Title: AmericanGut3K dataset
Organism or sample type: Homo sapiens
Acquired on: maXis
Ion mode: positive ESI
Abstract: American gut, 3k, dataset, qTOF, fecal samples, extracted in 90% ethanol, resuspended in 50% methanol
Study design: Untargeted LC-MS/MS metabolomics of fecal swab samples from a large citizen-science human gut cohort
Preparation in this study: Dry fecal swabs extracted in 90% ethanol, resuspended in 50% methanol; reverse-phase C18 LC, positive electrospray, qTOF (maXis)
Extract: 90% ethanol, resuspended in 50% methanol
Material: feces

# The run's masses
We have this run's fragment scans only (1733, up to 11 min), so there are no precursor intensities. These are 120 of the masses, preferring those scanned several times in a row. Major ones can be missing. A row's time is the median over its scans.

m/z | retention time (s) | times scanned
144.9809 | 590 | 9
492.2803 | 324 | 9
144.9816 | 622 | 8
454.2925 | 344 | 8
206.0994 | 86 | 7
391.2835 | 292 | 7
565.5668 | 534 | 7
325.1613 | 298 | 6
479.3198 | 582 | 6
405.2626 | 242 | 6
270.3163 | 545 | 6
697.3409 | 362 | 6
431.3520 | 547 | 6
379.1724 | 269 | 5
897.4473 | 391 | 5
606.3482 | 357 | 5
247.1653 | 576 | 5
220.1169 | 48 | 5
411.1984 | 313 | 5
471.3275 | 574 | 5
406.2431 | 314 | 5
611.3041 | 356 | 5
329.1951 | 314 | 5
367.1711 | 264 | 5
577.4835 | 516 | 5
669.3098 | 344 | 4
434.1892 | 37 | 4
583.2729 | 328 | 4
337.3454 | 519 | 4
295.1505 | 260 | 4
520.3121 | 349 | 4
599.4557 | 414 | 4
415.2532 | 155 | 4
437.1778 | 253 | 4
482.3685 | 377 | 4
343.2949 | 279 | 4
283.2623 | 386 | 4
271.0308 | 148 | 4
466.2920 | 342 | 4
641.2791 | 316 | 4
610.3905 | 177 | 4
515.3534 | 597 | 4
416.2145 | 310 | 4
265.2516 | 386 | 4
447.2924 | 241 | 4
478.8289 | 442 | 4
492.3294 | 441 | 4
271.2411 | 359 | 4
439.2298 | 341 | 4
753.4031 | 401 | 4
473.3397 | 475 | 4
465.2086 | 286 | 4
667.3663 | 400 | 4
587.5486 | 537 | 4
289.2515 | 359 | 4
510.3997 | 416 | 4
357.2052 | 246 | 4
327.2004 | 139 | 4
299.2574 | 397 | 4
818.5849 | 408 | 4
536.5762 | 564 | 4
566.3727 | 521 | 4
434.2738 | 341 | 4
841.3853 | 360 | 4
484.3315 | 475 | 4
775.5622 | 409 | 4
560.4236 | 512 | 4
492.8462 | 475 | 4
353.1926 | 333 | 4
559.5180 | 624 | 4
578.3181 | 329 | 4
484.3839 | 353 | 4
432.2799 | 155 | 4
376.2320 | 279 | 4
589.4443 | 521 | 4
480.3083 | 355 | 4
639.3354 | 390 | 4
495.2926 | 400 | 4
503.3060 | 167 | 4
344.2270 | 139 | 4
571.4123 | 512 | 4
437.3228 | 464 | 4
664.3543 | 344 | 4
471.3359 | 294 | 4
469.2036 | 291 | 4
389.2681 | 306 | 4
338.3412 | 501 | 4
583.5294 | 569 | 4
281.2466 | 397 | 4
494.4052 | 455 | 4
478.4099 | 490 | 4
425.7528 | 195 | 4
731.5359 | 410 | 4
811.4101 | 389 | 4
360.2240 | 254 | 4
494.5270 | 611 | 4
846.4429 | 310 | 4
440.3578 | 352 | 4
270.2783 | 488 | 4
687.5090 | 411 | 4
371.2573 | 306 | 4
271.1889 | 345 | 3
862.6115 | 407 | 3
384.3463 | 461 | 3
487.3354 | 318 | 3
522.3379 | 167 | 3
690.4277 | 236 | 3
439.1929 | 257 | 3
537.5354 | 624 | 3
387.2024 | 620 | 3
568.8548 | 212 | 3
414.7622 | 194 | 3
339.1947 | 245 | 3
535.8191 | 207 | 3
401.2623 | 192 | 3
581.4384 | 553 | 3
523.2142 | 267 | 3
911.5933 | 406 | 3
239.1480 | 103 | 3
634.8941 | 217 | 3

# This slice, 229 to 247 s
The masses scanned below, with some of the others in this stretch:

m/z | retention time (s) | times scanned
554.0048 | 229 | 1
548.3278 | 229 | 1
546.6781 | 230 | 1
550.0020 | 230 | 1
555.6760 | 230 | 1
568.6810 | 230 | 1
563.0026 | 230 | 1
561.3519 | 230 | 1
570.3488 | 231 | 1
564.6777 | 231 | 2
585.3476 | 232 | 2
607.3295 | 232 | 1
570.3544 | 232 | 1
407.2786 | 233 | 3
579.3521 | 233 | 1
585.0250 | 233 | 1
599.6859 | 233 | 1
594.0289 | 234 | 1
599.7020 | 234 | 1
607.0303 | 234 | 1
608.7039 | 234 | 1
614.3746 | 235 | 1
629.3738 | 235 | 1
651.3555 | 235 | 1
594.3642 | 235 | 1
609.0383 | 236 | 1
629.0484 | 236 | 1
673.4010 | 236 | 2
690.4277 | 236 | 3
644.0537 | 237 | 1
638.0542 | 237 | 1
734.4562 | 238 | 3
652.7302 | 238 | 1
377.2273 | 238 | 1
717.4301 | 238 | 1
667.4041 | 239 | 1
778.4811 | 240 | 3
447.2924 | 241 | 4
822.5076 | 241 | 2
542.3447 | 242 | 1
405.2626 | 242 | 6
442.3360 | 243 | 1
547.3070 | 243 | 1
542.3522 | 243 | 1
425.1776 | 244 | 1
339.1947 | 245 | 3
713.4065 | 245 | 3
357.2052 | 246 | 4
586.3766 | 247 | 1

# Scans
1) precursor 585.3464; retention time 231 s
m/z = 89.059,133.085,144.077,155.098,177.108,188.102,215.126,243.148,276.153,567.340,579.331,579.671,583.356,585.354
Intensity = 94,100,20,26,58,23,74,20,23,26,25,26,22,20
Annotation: Ion formula probably C27H53O13+. This scan alone may not settle the call.

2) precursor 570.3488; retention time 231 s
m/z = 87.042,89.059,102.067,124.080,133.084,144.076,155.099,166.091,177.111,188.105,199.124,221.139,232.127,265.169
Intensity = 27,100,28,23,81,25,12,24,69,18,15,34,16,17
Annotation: Ion formula probably C26H52NO12+. This scan alone may not settle the call.

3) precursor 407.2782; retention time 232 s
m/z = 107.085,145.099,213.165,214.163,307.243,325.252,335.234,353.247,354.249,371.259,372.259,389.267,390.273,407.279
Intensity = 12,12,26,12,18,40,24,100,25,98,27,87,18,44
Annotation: The ion is C24H39O5+. (p = 1.00).
Annotated peaks:
- 107.085: C8H11+
- 307.243: C23H31+
- 325.252: C23H33O+
- 335.234: C24H31O+
- 353.247: C24H33O2+
- 371.259: C24H35O3+
- 389.267: C24H37O4+
- 407.279: precursor

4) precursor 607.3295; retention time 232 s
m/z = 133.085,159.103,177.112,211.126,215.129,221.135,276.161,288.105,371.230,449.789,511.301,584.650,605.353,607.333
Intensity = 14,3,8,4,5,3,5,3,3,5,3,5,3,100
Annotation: Ion formula probably C29H51O13+. This scan alone may not settle the call.

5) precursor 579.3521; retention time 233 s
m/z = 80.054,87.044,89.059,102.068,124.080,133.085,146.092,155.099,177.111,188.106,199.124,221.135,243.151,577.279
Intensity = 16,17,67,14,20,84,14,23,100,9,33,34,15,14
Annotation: Ion formula probably C32H51O9+. This scan alone may not settle the call. (p = 0.86).
Annotated peaks:
- 87.044: C4H7O2+

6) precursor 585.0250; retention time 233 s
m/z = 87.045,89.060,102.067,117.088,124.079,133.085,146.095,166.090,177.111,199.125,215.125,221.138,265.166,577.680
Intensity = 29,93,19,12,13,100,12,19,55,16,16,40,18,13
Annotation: Small ions: 89.060 C4H9O2+. Possible markers: 89.060 (polyethylene glycol unit).

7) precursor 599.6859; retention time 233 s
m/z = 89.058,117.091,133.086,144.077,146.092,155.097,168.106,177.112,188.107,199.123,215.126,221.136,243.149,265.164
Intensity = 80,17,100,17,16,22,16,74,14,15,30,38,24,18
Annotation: Small ions: 146.092 C5H12N3O2+, 117.091 C6H13O2+.

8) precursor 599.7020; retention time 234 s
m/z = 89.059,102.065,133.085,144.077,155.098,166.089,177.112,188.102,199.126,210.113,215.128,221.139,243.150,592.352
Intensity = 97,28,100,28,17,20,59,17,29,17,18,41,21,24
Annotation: Small ions: 102.065 C3H8N3O+, 89.059 C4H9O2+. Possible markers: 89.059 (polyethylene glycol unit).

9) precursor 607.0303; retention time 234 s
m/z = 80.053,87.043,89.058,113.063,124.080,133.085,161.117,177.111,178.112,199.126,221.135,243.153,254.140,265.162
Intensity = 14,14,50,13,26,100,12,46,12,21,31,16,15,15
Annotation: Small ions: 87.043 C4H7O2+.

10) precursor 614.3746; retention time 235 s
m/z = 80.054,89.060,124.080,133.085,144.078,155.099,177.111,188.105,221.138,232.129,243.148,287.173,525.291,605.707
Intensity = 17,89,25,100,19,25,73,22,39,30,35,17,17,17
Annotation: Ion formula probably C28H56NO13+. This scan alone may not settle the call.

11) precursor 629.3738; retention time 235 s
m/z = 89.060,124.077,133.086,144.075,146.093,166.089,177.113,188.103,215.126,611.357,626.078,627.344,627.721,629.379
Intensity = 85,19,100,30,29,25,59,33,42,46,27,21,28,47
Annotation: Ion C29H57O14+, likely [M+H]+ of C29H56O14; structure open.

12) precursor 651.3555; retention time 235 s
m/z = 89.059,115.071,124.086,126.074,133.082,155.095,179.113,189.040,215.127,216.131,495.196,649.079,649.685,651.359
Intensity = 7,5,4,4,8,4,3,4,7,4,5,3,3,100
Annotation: Elutes with scan 11, and the two masses fit one molecule, C29H56O14, as [M+H]+ there and [M+Na]+ here. So this ion is probably C29H56NaO14+.

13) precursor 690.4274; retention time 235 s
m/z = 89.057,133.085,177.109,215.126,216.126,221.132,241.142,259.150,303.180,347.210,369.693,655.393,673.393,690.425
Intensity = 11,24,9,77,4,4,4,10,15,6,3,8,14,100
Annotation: Ion formula probably C31H64NO15+. Another ion of the same compound would help confirm this. (p = 0.74).
Annotated peaks:
- 133.085: C6H13O3+
- 215.126: C11H19O4+
- 221.132: C17H17+
- 241.142: C13H21O4+
- 303.180: C15H27O6+
- 655.393: C31H59O14+
- 690.425: precursor

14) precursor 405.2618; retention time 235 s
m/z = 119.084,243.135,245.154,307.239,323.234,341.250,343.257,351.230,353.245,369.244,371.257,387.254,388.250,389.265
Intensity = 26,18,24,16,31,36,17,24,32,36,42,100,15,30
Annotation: Ion formula probably C24H37O5+.

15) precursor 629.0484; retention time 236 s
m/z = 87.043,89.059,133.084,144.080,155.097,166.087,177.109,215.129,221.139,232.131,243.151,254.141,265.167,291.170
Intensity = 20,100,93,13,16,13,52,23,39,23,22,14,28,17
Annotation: Small ions: 144.080 C10H10N+, 89.059 C4H9O2+. Possible markers: 89.059 (polyethylene glycol unit).

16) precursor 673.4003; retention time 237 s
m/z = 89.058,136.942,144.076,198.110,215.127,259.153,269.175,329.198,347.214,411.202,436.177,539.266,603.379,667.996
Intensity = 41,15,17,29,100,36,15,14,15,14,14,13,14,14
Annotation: Ion formula probably C31H61O15+. This scan alone may not settle the call. Some main peaks are unassigned, so the spectrum may be mixed.

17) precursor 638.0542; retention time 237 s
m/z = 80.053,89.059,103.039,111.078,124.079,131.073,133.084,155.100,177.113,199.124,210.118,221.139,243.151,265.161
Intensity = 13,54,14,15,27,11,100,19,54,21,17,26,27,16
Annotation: Small ions: 103.039 C4H7O3+, 89.059 C4H9O2+. Possible markers: 89.059 (polyethylene glycol unit).

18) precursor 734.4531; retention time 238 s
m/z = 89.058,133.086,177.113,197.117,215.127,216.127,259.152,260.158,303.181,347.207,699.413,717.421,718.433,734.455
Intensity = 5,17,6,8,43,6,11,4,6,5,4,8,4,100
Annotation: Ion C33H68NO16+, likely [M+NH4]+ of C33H64O16; structure open. (p = 0.90).
Annotated peaks:
- 133.086: C6H13O3+
- 197.117: C11H17O3+
- 215.127: C11H19O4+
- 303.181: C15H27O6+
- 347.207: C17H31O7+
- 699.413: C33H63O15+
- 717.421: C33H65O16+
- 734.455: precursor
Structure candidates for C33H64O16 [M+NH4]+, most likely first:
- O=C(O)CCCCCCCC(=O)OCCOCCOCCOCCOCCOCCOCCOCCOCCOCCOCCOCCO (in silico) (0.19)
- not listed (0.81)

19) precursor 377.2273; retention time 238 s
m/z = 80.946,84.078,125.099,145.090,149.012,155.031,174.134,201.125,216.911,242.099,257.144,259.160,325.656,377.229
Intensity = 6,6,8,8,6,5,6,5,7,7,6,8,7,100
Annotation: Ion formula probably C20H34NaO5+. This scan alone may not settle the call.

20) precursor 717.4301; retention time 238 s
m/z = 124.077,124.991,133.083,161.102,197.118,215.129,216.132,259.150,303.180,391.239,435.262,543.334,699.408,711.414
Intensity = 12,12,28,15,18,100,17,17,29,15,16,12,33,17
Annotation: Appears at about the same time as scan 18, and together they fit one molecule, C33H64O16, as [M+NH4]+ there and [M+H]+ here. So this ion is probably C33H65O16+.

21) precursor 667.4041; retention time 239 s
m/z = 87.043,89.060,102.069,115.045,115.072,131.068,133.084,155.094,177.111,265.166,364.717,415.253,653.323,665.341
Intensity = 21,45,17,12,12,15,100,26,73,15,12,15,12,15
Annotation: Small ions: 89.060 C4H9O2+, 87.043 C4H7O2+. Possible markers: 89.060 (polyethylene glycol unit).

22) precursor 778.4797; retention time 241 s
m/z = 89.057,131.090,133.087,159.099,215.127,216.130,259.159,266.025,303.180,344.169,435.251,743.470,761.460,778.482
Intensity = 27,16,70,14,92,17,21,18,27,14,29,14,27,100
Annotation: The ion is C35H72NO17+. This scan alone may not settle the call.

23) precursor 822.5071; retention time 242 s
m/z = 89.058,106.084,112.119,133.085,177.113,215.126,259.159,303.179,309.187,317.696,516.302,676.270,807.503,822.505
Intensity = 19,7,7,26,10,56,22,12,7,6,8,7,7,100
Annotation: Ion formula probably C37H76NO18+. This scan alone may not settle the call.

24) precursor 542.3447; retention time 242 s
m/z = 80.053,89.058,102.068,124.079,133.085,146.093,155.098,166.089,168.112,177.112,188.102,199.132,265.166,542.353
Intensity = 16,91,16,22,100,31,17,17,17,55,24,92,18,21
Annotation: Ion formula probably C30H49NNaO6+. Another ion of the same compound would help confirm this. (p = 0.53).
Annotated peaks:
- 199.132: C11H19O3+
- 265.166: C12H25O6+

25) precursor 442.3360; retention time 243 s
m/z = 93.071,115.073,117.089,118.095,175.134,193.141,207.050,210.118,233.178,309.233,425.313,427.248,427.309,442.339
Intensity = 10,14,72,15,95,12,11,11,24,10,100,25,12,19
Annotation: Ion formula probably C21H48NO8+. This scan alone may not settle the call.

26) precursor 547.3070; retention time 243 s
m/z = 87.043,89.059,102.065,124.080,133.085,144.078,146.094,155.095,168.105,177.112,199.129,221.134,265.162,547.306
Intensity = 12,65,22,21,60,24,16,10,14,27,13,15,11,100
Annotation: Ion formula probably C27H47O11+. This scan alone may not settle the call. (p = 0.67).
Annotated peaks:
- 87.043: C4H7O2+
- 89.059: C4H9O2+
- 133.085: C6H13O3+
- 547.306: precursor

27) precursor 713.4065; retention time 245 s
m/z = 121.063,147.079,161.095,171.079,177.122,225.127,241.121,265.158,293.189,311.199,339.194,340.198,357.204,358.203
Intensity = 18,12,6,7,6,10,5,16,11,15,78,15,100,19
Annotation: Ion formula probably C44H57O8+. (p = 0.64).
Annotated peaks:
- 161.095: C11H13O+
- 225.127: C16H17O+
- 241.121: C16H17O2+
- 265.158: C19H21O+
- 293.189: C21H25O+
- 311.199: C21H27O2+
- 339.194: C22H27O3+
- 357.204: C22H29O4+

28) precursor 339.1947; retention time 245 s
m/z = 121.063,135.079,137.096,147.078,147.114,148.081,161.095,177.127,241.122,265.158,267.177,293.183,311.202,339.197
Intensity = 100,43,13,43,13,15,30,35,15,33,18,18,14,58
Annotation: The ion is C22H27O3+. This scan alone may not settle the call.

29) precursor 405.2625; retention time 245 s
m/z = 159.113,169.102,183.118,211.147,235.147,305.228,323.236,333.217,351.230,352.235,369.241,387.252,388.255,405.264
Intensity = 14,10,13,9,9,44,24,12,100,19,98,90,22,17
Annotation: The ion is C24H37O5+. This scan alone may not settle the call. (p = 0.96).
Annotated peaks:
- 211.147: C16H19+
- 323.236: C23H31O+
- 351.230: C24H31O2+
- 369.241: C24H33O3+
- 387.252: C24H35O4+
- 405.264: precursor
Structure candidates for C24H36O5 [M+H]+, most likely first:
- 2beta,3beta-Dihydroxy-6-oxo-5alpha-chol-7-en-24-oic acid, CC(CCC(=O)O)C1CCC2C3=CC(=O)C4CC(O)C(O)CC4(C)C3CCC21C (0.05)
- 3alpha-Hydroxy-1,7-dioxo-5beta-cholan-24-oic Acid, CC(CCC(=O)O)C1CCC2C3C(=O)CC4CC(O)CC(=O)C4(C)C3CCC12C (0.04)
- 3alpha,11-Dihydroxy-12-oxo-5beta-chol-9(11)-en-24-oic Acid, CC(CCC(=O)O)C1CCC2C3CCC4CC(O)CCC4(C)C3=C(O)C(=O)C12C (0.03)
- not listed (0.88)

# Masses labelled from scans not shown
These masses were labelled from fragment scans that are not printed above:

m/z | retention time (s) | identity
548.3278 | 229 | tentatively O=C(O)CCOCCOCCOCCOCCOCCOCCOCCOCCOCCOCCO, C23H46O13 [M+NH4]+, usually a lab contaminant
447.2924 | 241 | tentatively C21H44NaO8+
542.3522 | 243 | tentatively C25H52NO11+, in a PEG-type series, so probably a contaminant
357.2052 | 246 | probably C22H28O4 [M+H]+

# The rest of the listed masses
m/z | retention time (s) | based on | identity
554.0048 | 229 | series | likely a PEG-type polymer or detergent, one of a series with steps of C2H4O
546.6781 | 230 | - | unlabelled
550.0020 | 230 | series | likely a PEG-type polymer or detergent, one of a series with steps of C2H4O
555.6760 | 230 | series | likely a PEG-type polymer or detergent, one of a series with steps of C2H4O
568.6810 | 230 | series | likely a PEG-type polymer or detergent, one of a series with steps of C2H4O
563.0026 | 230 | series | likely a PEG-type polymer or detergent, one of a series with steps of C2H4O
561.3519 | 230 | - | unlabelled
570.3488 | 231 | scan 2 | tentatively C26H52NO12+, in a PEG-type series, so probably a contaminant
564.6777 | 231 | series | likely a PEG-type polymer or detergent, one of a series with steps of C2H4O
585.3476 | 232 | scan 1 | tentatively C27H53O13+
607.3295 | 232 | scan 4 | tentatively C29H51O13+
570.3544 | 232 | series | likely a PEG-type polymer or detergent, one of a series with steps of C2H4O
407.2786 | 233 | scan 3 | C24H39O5+
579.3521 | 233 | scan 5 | tentatively C32H51O9+, in a PEG-type series, so probably a contaminant
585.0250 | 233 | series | likely a PEG-type polymer or detergent, one of a series with steps of C2H4O
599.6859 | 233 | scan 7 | unlabelled
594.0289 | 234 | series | likely a PEG-type polymer or detergent, one of a series with steps of C2H4O
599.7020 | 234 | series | likely a PEG-type polymer or detergent, one of a series with steps of C2H4O
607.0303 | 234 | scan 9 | unlabelled
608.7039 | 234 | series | likely a PEG-type polymer or detergent, one of a series with steps of C2H4O
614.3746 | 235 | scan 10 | tentatively C28H56NO13+, in a PEG-type series, so probably a contaminant
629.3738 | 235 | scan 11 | probably C29H56O14 [M+H]+
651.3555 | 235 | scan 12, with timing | probably [M+Na]+ of the molecule that gives 629.3738 (C29H56O14)
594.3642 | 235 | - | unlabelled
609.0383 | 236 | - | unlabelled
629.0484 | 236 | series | likely a PEG-type polymer or detergent, one of a series with steps of C2H4O
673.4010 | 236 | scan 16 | tentatively C31H61O15+ (the spectrum may be mixed)
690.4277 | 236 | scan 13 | tentatively C31H64NO15+
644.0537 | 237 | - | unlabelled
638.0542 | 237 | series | likely a PEG-type polymer or detergent, one of a series with steps of C2H4O
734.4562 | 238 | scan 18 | probably C33H64O16 [M+NH4]+
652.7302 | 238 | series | likely a PEG-type polymer or detergent, one of a series with steps of C2H4O
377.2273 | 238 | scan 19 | tentatively C20H34NaO5+
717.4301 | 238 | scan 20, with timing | probably [M+H]+ of the molecule that gives 734.4562 (C33H64O16)
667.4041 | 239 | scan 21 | unlabelled
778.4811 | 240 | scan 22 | probably C35H72NO17+
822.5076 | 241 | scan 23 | tentatively C37H76NO18+
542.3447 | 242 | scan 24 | tentatively C30H49NNaO6+
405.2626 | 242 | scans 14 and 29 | tentatively C24H37O5+
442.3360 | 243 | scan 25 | tentatively C21H48NO8+
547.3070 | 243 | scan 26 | tentatively C27H47O11+
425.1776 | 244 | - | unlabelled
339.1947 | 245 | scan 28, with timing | probably [M+H-H2O]+ of the molecule that gives 357.2052 (C22H28O4)
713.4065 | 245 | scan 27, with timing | probably [2M+H]+ of the molecule that gives 357.2052 (C22H28O4)
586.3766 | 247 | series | likely a PEG-type polymer or detergent, one of a series with steps of C2H4O

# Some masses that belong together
- At 235 s, 2 masses probably come from one molecule, C29H56O14: 629.3738 [M+H]+ and 651.3555 [M+Na]+.
- At 238 s, 2 masses probably come from one molecule, C33H64O16: 734.4562 [M+NH4]+ and 717.4301 [M+H]+.
- At 246 s, 3 masses probably come from one molecule, C22H28O4: 357.2052 [M+H]+, 339.1947 [M+H-H2O]+ and 713.4065 [2M+H]+.